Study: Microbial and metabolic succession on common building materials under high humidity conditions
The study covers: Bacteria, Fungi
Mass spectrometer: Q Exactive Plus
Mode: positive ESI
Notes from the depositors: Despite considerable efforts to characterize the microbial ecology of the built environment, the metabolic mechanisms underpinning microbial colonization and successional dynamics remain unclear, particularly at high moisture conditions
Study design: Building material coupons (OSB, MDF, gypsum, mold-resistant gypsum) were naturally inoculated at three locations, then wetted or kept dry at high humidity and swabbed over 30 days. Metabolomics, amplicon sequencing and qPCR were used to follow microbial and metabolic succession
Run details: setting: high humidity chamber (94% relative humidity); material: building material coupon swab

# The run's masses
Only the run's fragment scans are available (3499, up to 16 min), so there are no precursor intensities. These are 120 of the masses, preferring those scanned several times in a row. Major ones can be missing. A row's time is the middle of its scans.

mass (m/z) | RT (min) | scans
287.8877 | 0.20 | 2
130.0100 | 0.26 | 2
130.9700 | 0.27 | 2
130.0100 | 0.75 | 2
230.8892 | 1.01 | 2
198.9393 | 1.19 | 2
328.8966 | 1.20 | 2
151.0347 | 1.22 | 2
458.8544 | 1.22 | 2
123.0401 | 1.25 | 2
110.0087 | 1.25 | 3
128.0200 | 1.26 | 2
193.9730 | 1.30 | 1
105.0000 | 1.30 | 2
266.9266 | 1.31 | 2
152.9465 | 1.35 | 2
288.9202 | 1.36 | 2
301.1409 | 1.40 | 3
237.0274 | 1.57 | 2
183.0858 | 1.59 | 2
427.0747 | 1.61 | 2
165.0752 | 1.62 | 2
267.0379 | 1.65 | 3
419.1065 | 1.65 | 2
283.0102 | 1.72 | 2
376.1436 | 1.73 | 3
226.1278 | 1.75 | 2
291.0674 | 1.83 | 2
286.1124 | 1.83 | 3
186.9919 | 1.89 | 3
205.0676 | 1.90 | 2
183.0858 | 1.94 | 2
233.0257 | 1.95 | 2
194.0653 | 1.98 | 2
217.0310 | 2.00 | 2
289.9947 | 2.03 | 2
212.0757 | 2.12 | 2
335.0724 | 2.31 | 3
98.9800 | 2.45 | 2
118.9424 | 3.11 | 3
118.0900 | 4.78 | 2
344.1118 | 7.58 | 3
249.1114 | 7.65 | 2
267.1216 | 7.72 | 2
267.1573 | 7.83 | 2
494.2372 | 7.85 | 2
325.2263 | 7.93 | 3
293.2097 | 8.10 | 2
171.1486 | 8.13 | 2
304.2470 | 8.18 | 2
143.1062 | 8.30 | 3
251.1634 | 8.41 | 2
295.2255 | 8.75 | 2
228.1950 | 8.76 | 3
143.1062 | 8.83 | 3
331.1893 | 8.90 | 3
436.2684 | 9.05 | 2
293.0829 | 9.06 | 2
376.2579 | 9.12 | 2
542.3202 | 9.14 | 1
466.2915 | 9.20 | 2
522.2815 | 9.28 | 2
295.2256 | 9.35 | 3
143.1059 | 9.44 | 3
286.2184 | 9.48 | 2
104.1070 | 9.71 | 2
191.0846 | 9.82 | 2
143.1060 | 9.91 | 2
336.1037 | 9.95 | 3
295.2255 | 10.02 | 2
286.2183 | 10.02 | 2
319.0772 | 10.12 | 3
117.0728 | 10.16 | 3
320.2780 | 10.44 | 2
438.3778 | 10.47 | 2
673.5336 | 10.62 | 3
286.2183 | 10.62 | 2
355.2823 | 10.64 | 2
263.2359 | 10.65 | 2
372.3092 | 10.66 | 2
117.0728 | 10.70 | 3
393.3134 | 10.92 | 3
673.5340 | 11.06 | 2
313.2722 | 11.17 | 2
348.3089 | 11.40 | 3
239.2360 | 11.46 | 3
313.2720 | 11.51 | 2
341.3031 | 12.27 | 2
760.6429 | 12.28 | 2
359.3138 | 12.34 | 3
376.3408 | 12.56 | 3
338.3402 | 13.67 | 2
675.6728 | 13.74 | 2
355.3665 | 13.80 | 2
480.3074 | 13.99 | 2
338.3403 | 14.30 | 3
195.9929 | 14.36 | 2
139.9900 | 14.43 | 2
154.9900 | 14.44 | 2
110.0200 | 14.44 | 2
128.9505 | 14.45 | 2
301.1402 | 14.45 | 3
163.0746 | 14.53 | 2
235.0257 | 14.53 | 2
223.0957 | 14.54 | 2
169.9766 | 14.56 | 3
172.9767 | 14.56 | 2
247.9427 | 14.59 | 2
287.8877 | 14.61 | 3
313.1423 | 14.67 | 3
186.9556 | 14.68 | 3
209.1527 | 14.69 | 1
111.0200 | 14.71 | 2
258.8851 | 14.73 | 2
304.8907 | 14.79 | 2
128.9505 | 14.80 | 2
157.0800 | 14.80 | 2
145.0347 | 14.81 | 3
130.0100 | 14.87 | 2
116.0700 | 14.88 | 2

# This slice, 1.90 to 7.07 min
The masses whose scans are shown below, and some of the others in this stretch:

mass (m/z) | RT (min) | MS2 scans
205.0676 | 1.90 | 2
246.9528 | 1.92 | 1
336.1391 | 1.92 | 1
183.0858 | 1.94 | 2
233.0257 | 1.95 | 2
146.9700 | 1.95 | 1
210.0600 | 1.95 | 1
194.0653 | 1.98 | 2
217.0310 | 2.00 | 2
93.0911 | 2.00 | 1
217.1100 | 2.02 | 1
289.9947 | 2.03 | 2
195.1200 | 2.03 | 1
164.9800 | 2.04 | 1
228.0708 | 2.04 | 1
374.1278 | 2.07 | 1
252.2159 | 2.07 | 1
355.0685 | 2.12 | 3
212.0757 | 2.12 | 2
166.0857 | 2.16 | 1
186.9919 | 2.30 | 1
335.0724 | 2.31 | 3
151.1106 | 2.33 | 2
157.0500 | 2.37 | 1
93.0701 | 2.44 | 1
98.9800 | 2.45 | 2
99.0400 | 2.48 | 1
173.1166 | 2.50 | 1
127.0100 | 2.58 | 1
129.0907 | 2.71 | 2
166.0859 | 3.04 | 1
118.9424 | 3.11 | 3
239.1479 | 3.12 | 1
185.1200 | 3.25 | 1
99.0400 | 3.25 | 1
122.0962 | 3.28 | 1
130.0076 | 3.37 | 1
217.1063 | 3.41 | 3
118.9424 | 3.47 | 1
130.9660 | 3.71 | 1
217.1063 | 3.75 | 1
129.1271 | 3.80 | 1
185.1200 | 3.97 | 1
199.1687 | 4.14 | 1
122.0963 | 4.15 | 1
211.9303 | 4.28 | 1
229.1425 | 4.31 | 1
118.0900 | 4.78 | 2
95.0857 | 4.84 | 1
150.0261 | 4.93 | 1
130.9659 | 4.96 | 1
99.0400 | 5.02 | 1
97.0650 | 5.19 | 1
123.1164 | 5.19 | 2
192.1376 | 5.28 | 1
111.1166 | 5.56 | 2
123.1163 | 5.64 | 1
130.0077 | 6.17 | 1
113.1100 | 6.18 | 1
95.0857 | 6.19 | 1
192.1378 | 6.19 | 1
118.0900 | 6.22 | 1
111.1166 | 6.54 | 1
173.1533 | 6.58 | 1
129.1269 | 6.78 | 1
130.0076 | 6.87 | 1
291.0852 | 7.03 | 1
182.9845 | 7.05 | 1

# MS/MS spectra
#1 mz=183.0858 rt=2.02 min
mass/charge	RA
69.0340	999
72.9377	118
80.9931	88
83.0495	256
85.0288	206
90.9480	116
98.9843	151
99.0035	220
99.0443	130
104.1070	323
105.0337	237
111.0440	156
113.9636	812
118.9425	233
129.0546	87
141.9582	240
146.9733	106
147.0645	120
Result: Tentatively Mannitol, OCC(O)C(O)C(O)C(O)CO or a related isomer (C6H14O6, [M+H]+). Some main peaks are unassigned, so the spectrum may be mixed.

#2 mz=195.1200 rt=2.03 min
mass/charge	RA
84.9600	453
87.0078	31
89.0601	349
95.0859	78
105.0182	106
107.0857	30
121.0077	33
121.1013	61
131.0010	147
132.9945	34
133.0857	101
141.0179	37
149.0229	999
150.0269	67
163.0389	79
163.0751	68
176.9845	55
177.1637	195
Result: By mass alone: 121.1013 C9H13+, 95.0859 C7H11+. Formula: undetermined. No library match.

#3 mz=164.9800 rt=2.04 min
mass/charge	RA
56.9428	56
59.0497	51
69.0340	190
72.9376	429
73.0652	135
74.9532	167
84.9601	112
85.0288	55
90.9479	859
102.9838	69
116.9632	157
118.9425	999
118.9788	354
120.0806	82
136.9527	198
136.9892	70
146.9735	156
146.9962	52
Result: Reads as inorganic or metal-containing ion. Confidence 0.80.

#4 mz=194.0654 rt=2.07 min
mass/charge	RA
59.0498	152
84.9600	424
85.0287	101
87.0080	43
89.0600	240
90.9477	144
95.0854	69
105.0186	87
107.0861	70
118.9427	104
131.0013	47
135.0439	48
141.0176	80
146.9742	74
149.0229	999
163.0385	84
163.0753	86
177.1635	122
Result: Ion formula probably C6H12NO6+. Some main peaks are unassigned, so the spectrum may be mixed.

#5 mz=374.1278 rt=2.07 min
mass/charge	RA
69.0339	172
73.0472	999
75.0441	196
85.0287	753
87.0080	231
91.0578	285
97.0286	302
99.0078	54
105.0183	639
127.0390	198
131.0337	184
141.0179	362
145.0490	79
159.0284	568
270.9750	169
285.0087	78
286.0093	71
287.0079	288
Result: Likely formula C12H20O12 ([M+NH4]+, ion C12H24NO12+). Confidence 0.95. Likely class: Organooxygen compounds.
Peak formulas, by exact mass: 69.0339 = C4H5O+ | 75.0441 = C3H7O2+ | 85.0287 = C4H5O2+ | 87.0080 = C3H3O3+ | 97.0286 = C5H5O2+ | 99.0078 = C4H3O3+ | 105.0183 = C3H5O4+ | 127.0390 = C6H7O3+ | 131.0337 = C5H7O4+ | 141.0179 = C6H5O4+ | 145.0490 = C6H9O4+ | 159.0284 = C6H7O5+

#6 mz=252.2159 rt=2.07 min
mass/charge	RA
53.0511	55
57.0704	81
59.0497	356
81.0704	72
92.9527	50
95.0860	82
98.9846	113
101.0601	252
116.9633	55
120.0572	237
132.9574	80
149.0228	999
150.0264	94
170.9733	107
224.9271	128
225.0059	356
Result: Formula: undetermined. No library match.

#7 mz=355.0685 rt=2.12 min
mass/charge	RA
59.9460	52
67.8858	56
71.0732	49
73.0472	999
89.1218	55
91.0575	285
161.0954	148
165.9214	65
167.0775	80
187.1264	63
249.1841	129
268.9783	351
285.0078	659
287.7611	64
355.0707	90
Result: Reads as siloxane background ion. Confidence 0.95.

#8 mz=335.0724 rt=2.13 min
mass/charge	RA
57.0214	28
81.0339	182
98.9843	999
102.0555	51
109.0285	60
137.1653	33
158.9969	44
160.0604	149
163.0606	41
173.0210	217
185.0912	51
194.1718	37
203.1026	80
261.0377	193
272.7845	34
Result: Likely formula C9H19O11P ([M+H]+, ion C9H20O11P+). Confidence 0.96. Likely class: Glycerophospholipids.
Peak formulas, by exact mass: 81.0339 = C5H5O+ | 98.9843 = H4O4P+ | 109.0285 = C6H5O2+ | 163.0606 = C6H11O5+ (loss of C3H9O6P) | 173.0210 = C3H10O6P+ (loss of C6H10O5) | 261.0377 = C6H14O9P+ (loss of C3H6O2)
Structure candidates for C9H19O11P [M+H]+, most likely first: Glycerylphosphoinositol, O=P(O)(OCC(O)CO)OC1C(O)C(O)C(O)C(O)C1O, p=39% | O=P(O)(OCC(O)CO)OC1OC(CO)C(O)C(O)C1O, p=4% | O=P(O)(OC(CO)CO)OC1C(O)C(O)C(O)C(O)C1O (in silico), p=3% | other, p=54%

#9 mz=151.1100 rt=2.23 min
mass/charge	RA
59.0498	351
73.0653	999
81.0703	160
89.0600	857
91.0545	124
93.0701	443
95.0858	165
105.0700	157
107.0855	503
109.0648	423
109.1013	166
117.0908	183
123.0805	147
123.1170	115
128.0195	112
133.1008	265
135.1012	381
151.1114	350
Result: Ion formula C10H15O+; adduct and structure open. Confidence 0.92.
Peak formulas, by exact mass: 59.0498 = C3H7O+ (loss of C7H8) | 73.0653 = C4H9O+ (loss of C6H6) | 81.0703 = C6H9+ (loss of C4H6O) | 91.0545 = C7H7+ (loss of C3H8O) | 93.0701 = C7H9+ (loss of C3H6O) | 95.0858 = C7H11+ (loss of C3H4O) | 105.0700 = C8H9+ (loss of C2H6O) | 107.0855 = C8H11+ (loss of C2H4O) | 109.0648 = C7H9O+ (loss of C3H6) | 109.1013 = C8H13+ (loss of C2H2O) | 123.0805 = C8H11O+ (loss of C2H4) | 123.1170 = C9H15+ (loss of CO) | 133.1008 = C10H13+ (loss of H2O) | 151.1114 = precursor

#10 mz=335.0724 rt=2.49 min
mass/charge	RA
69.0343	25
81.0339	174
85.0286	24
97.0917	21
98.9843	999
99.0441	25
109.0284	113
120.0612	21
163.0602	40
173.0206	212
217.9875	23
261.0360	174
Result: Likely formula C9H19O11P ([M+H]+, ion C9H20O11P+). Confidence 1.00. Likely class: Glycerophospholipids.
Peak formulas, by exact mass: 81.0339 = C5H5O+ | 98.9843 = H4O4P+ | 109.0284 = C6H5O2+ | 163.0602 = C6H11O5+ (loss of C3H9O6P) | 173.0206 = C3H10O6P+ (loss of C6H10O5) | 261.0360 = C6H14O9P+ (loss of C3H6O2)
Structure candidates for C9H19O11P [M+H]+, most likely first: Glycerylphosphoinositol, O=P(O)(OCC(O)CO)OC1C(O)C(O)C(O)C(O)C1O, p=39% | O=P(O)(OCC(O)CO)OC1OC(CO)C(O)C(O)C1O, p=4% | O=P(O)(OC(CO)CO)OC1C(O)C(O)C(O)C(O)C1O (in silico), p=3% | other, p=54%

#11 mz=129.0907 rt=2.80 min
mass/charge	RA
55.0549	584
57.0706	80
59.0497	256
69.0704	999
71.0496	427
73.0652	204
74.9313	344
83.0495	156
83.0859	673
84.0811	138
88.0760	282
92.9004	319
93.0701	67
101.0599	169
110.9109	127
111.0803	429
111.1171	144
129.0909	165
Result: Level 4: C7H12O2 | [M+H]+.
Peak formulas, by exact mass: 55.0549 = C4H7+ (loss of C3H6O2) | 57.0706 = C4H9+ (loss of C3H4O2) | 59.0497 = C3H7O+ (loss of C4H6O) | 69.0704 = C5H9+ (loss of C2H4O2) | 71.0496 = C4H7O+ (loss of C3H6O) | 73.0652 = C4H9O+ (loss of C3H4O) | 83.0495 = C5H7O+ (loss of C2H6O) | 83.0859 = C6H11+ (loss of CH2O2) | 93.0701 = C7H9+ (loss of 2 H2O) | 101.0599 = C5H9O2+ (loss of C2H4) | 111.0803 = C7H11O+ (loss of H2O) | 129.0909 = precursor

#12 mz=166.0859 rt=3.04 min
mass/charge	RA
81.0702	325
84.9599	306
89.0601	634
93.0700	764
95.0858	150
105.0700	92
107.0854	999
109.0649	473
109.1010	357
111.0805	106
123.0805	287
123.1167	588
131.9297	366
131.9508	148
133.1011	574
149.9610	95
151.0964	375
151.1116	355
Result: Ion formula C9H12NO2+; adduct and structure open. Confidence 0.99.
Peak formulas, by exact mass: 81.0702 = C6H9+ (loss of C3H3NO2) | 93.0700 = C7H9+ (loss of C2H3NO2) | 95.0858 = C7H11+ (loss of C2HNO2) | 105.0700 = C8H9+ (loss of CH3NO2) | 107.0854 = C8H11+ (loss of CHNO2) | 109.0649 = C7H9O+ (loss of C2H3NO) | 111.0805 = C7H11O+ (loss of C2HNO) | 123.0805 = C8H11O+ (loss of HNCO)

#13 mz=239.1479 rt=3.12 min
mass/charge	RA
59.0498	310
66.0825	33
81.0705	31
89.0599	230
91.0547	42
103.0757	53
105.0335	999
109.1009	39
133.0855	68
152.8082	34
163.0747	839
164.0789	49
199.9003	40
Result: [M+H]+ of C10H22O6; best candidate, uncertain: pentaethylene glycol, OCCOCCOCCOCCOCCO. Confidence 0.52.
Peak formulas, by exact mass: 59.0498 = C3H7O+ (loss of C7H16O5) | 89.0599 = C4H9O2+ (loss of C6H14O4) | 91.0547 = C7H7+ | 103.0757 = C5H11O2+ (loss of C5H12O4) | 105.0335 = C7H5O+ | 133.0855 = C6H13O3+ (loss of C4H10O3)
Structure candidates for C10H22O6 [M+H]+, most likely first: pentaethylene glycol, OCCOCCOCCOCCOCCO, p=52% | other, p=48%

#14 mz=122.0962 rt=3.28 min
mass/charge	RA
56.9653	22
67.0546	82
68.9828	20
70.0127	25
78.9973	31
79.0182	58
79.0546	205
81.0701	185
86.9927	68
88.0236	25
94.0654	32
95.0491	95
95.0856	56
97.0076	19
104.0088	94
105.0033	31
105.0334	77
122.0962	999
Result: Ion formula C8H12N+; adduct and structure open. Confidence 0.93.
Peak formulas, by exact mass: 67.0546 = C5H7+ (loss of C3H5N) | 79.0546 = C6H7+ (loss of C2H5N) | 81.0701 = C6H9+ (loss of C2H3N) | 94.0654 = C6H8N+ (loss of C2H4) | 95.0856 = C7H11+ (loss of HCN) | 122.0962 = precursor

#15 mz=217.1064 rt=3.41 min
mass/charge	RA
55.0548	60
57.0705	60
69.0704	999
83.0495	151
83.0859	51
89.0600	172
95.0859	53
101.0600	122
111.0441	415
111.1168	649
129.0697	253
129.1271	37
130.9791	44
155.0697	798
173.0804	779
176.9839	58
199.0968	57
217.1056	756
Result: Ion formula C10H17O5+; adduct and structure open. Confidence 0.93.
Peak formulas, by exact mass: 55.0548 = C4H7+ (loss of C6H10O5) | 57.0705 = C4H9+ (loss of C6H8O5) | 69.0704 = C5H9+ (loss of C5H8O5) | 83.0495 = C5H7O+ (loss of C5H10O4) | 83.0859 = C6H11+ (loss of C4H6O5) | 89.0600 = C4H9O2+ (loss of C6H8O3) | 95.0859 = C7H11+ (loss of C3H6O5) | 101.0600 = C5H9O2+ (loss of C5H8O3) | 111.0441 = C6H7O2+ (loss of C4H10O3) | 111.1168 = C8H15+ (loss of C2H2O5) | 155.0697 = C8H11O3+ (loss of C2H6O2) | 173.0804 = C8H13O4+ (loss of C2H4O) | 199.0968 = C10H15O4+ (loss of H2O) | 217.1056 = precursor

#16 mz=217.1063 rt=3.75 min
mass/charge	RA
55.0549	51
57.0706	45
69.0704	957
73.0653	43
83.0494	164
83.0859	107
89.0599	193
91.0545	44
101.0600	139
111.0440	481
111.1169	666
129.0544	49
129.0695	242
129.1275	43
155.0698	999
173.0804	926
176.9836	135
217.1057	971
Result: Ion formula C10H17O5+; adduct and structure open. Confidence 0.93.
Peak formulas, by exact mass: 55.0549 = C4H7+ (loss of C6H10O5) | 57.0706 = C4H9+ (loss of C6H8O5) | 69.0704 = C5H9+ (loss of C5H8O5) | 73.0653 = C4H9O+ (loss of C6H8O4) | 83.0494 = C5H7O+ (loss of C5H10O4) | 83.0859 = C6H11+ (loss of C4H6O5) | 89.0599 = C4H9O2+ (loss of C6H8O3) | 91.0545 = C7H7+ | 101.0600 = C5H9O2+ (loss of C5H8O3) | 111.0440 = C6H7O2+ (loss of C4H10O3) | 111.1169 = C8H15+ (loss of C2H2O5) | 129.0544 = C6H9O3+ (loss of C4H8O2) | 129.1275 = C8H17O+ (loss of C2O4) | 155.0698 = C8H11O3+ (loss of C2H6O2) | 173.0804 = C8H13O4+ (loss of C2H4O) | 217.1057 = precursor

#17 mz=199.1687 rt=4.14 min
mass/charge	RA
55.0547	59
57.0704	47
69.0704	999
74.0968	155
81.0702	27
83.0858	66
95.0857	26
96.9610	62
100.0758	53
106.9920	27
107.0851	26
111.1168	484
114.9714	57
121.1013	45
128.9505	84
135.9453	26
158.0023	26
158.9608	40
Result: Likely formula C12H22O2 ([M+H]+, ion C12H23O2+). Confidence 0.90.
Peak formulas, by exact mass: 55.0547 = C4H7+ (loss of C8H16O2) | 57.0704 = C4H9+ (loss of C8H14O2) | 69.0704 = C5H9+ (loss of C7H14O2) | 83.0858 = C6H11+ (loss of C6H12O2) | 111.1168 = C8H15+ (loss of C4H8O2) | 121.1013 = C9H13+

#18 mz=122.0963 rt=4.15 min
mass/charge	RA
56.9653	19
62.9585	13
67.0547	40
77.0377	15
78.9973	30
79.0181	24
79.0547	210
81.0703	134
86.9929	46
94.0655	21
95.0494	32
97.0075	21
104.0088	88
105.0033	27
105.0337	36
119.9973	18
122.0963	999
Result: Ion formula C8H12N+; adduct and structure open. Confidence 0.93.
Peak formulas, by exact mass: 67.0547 = C5H7+ (loss of C3H5N) | 77.0377 = C6H5+ (loss of C2H7N) | 79.0547 = C6H7+ (loss of C2H5N) | 81.0703 = C6H9+ (loss of C2H3N) | 94.0655 = C6H8N+ (loss of C2H4) | 122.0963 = precursor

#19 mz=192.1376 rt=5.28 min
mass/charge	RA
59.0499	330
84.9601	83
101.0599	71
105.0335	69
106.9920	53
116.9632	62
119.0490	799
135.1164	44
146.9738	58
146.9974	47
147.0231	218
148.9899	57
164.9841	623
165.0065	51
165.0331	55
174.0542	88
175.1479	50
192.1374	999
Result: Ion formula C12H18NO+; adduct and structure open. Confidence 0.98. Likely class: Benzene and substituted derivatives.
Peak formulas, by exact mass: 59.0499 = C3H7O+ (loss of C9H11N) | 105.0335 = C7H5O+ (loss of C5H13N) | 119.0490 = C8H7O+ (loss of C4H11N) | 135.1164 = C10H15+ (loss of C2H3NO) | 192.1374 = precursor

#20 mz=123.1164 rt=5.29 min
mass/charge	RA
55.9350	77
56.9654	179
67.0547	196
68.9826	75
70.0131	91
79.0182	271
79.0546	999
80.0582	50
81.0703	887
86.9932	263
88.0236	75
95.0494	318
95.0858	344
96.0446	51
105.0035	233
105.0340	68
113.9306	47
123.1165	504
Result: Ion formula C9H15+; adduct and structure open. Possibly formed in the source. Confidence 0.96.
Peak formulas, by exact mass: 67.0547 = C5H7+ (loss of C4H8) | 79.0546 = C6H7+ (loss of C3H8) | 81.0703 = C6H9+ (loss of C3H6) | 95.0858 = C7H11+ (loss of C2H4) | 123.1165 = precursor

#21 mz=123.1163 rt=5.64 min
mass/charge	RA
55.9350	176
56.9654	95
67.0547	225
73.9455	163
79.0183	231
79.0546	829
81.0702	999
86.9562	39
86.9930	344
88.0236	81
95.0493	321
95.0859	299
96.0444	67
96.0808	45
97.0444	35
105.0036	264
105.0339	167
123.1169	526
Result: Ion formula C9H15+; adduct and structure open. Possibly formed in the source. Confidence 0.92.
Peak formulas, by exact mass: 67.0547 = C5H7+ (loss of C4H8) | 79.0546 = C6H7+ (loss of C3H8) | 81.0702 = C6H9+ (loss of C3H6) | 95.0859 = C7H11+ (loss of C2H4) | 123.1169 = precursor

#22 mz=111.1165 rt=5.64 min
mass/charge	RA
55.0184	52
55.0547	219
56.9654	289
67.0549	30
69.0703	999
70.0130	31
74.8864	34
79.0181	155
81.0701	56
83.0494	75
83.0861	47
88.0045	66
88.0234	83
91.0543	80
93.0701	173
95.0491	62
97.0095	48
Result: Ion formula C8H15+; adduct and structure open. Confidence 1.00.
Peak formulas, by exact mass: 55.0547 = C4H7+ (loss of C4H8) | 69.0703 = C5H9+ (loss of C3H6) | 81.0701 = C6H9+ (loss of C2H6) | 83.0861 = C6H11+ (loss of C2H4)

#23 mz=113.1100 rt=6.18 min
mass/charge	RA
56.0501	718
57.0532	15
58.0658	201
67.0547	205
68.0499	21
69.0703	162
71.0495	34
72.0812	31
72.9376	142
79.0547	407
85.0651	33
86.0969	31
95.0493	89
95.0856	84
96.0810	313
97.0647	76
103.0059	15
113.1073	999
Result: Formula: undetermined. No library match.

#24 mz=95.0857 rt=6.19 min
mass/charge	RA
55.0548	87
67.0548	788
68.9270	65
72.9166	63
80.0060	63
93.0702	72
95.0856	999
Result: Ion formula C7H11+; adduct and structure open. Confidence 1.00.
Peak formulas, by exact mass: 55.0548 = C4H7+ (loss of C3H4) | 67.0548 = C5H7+ (loss of C2H4) | 95.0856 = precursor

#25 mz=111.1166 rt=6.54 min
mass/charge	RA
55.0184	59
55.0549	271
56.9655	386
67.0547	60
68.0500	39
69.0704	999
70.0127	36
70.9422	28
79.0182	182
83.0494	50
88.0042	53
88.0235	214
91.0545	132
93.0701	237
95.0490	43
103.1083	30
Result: Ion formula C8H15+; adduct and structure open. Confidence 1.00.
Peak formulas, by exact mass: 55.0549 = C4H7+ (loss of C4H8) | 67.0547 = C5H7+ (loss of C3H8) | 69.0704 = C5H9+ (loss of C3H6)

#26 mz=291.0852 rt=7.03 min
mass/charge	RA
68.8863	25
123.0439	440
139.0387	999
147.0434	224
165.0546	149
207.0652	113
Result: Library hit: epicatechin; C15H14O6; [M+H]+; Oc1cc(O)c2c(c1)OC(c1ccc(O)c(O)c1)C(O)C2. Could also be 3`,4,4`,5,7-Pentahydroxyflavan (Oc1cc(O)c2c(c1)OC(c1ccc(O)c(O)c1)CC2O). (Phenylpropanoids and polyketides > Flavonoids).
Peak formulas, by exact mass: 123.0439 = C7H7O2+ (loss of C8H8O4) | 139.0387 = C7H7O3+ (loss of C8H8O3) | 147.0434 = C9H7O2+ (loss of C6H8O4) | 165.0546 = C9H9O3+ (loss of C6H6O3) | 207.0652 = C11H11O4+ (loss of C4H4O2)

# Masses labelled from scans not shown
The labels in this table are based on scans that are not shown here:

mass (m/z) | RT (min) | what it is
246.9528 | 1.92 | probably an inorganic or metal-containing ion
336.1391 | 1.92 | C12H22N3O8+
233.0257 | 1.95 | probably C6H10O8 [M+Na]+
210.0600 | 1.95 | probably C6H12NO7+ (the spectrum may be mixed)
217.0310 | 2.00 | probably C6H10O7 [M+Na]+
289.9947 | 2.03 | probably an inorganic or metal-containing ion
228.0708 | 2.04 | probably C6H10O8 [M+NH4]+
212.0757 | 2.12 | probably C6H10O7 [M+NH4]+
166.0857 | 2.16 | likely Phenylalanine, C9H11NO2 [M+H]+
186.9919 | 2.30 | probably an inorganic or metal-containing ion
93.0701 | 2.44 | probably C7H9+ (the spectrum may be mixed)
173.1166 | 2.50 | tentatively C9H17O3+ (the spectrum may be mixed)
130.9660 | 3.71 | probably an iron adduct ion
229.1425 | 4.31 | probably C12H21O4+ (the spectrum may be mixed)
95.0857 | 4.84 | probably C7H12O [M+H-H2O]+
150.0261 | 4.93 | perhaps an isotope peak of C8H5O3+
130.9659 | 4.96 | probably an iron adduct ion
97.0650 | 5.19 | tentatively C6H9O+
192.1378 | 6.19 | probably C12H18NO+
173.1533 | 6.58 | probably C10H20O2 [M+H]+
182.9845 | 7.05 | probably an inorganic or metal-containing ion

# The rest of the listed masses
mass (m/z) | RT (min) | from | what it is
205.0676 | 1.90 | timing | probably [M+Na]+ of the molecule that gives 183.0858 (tentatively Mannitol or an isomer)
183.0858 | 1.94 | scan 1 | tentatively Mannitol or an isomer, C6H14O6 [M+H]+ (the spectrum may be mixed)
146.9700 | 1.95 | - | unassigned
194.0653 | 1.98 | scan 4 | tentatively C6H12NO6+ (the spectrum may be mixed)
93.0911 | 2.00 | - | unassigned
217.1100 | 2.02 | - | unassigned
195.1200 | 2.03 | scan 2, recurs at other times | unassigned (perhaps background, or a peak's tail)
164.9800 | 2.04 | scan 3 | probably an inorganic or metal-containing ion
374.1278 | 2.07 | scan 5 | probably C12H20O12 [M+NH4]+
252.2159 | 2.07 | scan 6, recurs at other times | unassigned (perhaps background, or a peak's tail)
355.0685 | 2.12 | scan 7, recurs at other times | probably a siloxane background ion (perhaps background, or a peak's tail)
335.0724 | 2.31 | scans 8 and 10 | probably C9H19O11P [M+H]+
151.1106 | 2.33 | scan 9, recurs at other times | C10H15O+ (perhaps background, or a peak's tail)
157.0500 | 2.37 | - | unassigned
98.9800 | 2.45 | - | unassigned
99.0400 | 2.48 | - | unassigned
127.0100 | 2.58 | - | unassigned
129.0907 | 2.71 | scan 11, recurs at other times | probably C7H12O2 [M+H]+ (perhaps background, or a peak's tail)
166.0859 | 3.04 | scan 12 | C9H12NO2+
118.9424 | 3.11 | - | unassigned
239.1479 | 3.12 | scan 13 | tentatively pentaethylene glycol, C10H22O6 [M+H]+, usually a lab contaminant
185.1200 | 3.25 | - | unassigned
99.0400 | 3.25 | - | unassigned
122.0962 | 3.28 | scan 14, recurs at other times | C8H12N+ (perhaps background, or a peak's tail)
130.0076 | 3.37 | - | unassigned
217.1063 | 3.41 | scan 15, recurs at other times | C10H17O5+ (perhaps background, or a peak's tail)
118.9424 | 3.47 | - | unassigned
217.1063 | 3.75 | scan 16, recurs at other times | C10H17O5+ (perhaps background, or a peak's tail)
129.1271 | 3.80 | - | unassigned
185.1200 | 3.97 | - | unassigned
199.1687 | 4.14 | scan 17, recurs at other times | probably C12H22O2 [M+H]+ (perhaps background, or a peak's tail)
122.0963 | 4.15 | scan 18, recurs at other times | C8H12N+ (perhaps background, or a peak's tail)
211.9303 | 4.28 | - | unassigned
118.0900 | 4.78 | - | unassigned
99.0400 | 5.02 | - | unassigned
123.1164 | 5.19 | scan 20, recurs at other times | probably C9H15+ (perhaps background, or a peak's tail)
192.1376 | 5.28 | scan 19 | C12H18NO+
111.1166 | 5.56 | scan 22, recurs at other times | C8H15+ (perhaps background, or a peak's tail)
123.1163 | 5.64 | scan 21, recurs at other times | probably C9H15+ (perhaps background, or a peak's tail)
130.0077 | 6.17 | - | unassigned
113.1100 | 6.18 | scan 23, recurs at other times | unassigned (perhaps background, or a peak's tail)
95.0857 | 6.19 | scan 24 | C7H11+
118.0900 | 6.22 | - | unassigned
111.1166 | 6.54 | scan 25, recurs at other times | C8H15+ (perhaps background, or a peak's tail)
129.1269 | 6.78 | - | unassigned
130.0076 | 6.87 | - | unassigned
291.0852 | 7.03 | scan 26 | putatively epicatechin or an isomer, C15H14O6 [M+H]+

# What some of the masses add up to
- At 1.94 min, 2 masses probably come from one molecule, tentatively Mannitol or an isomer (C6H14O6): 183.0858 [M+H]+ and 205.0676 [M+Na]+.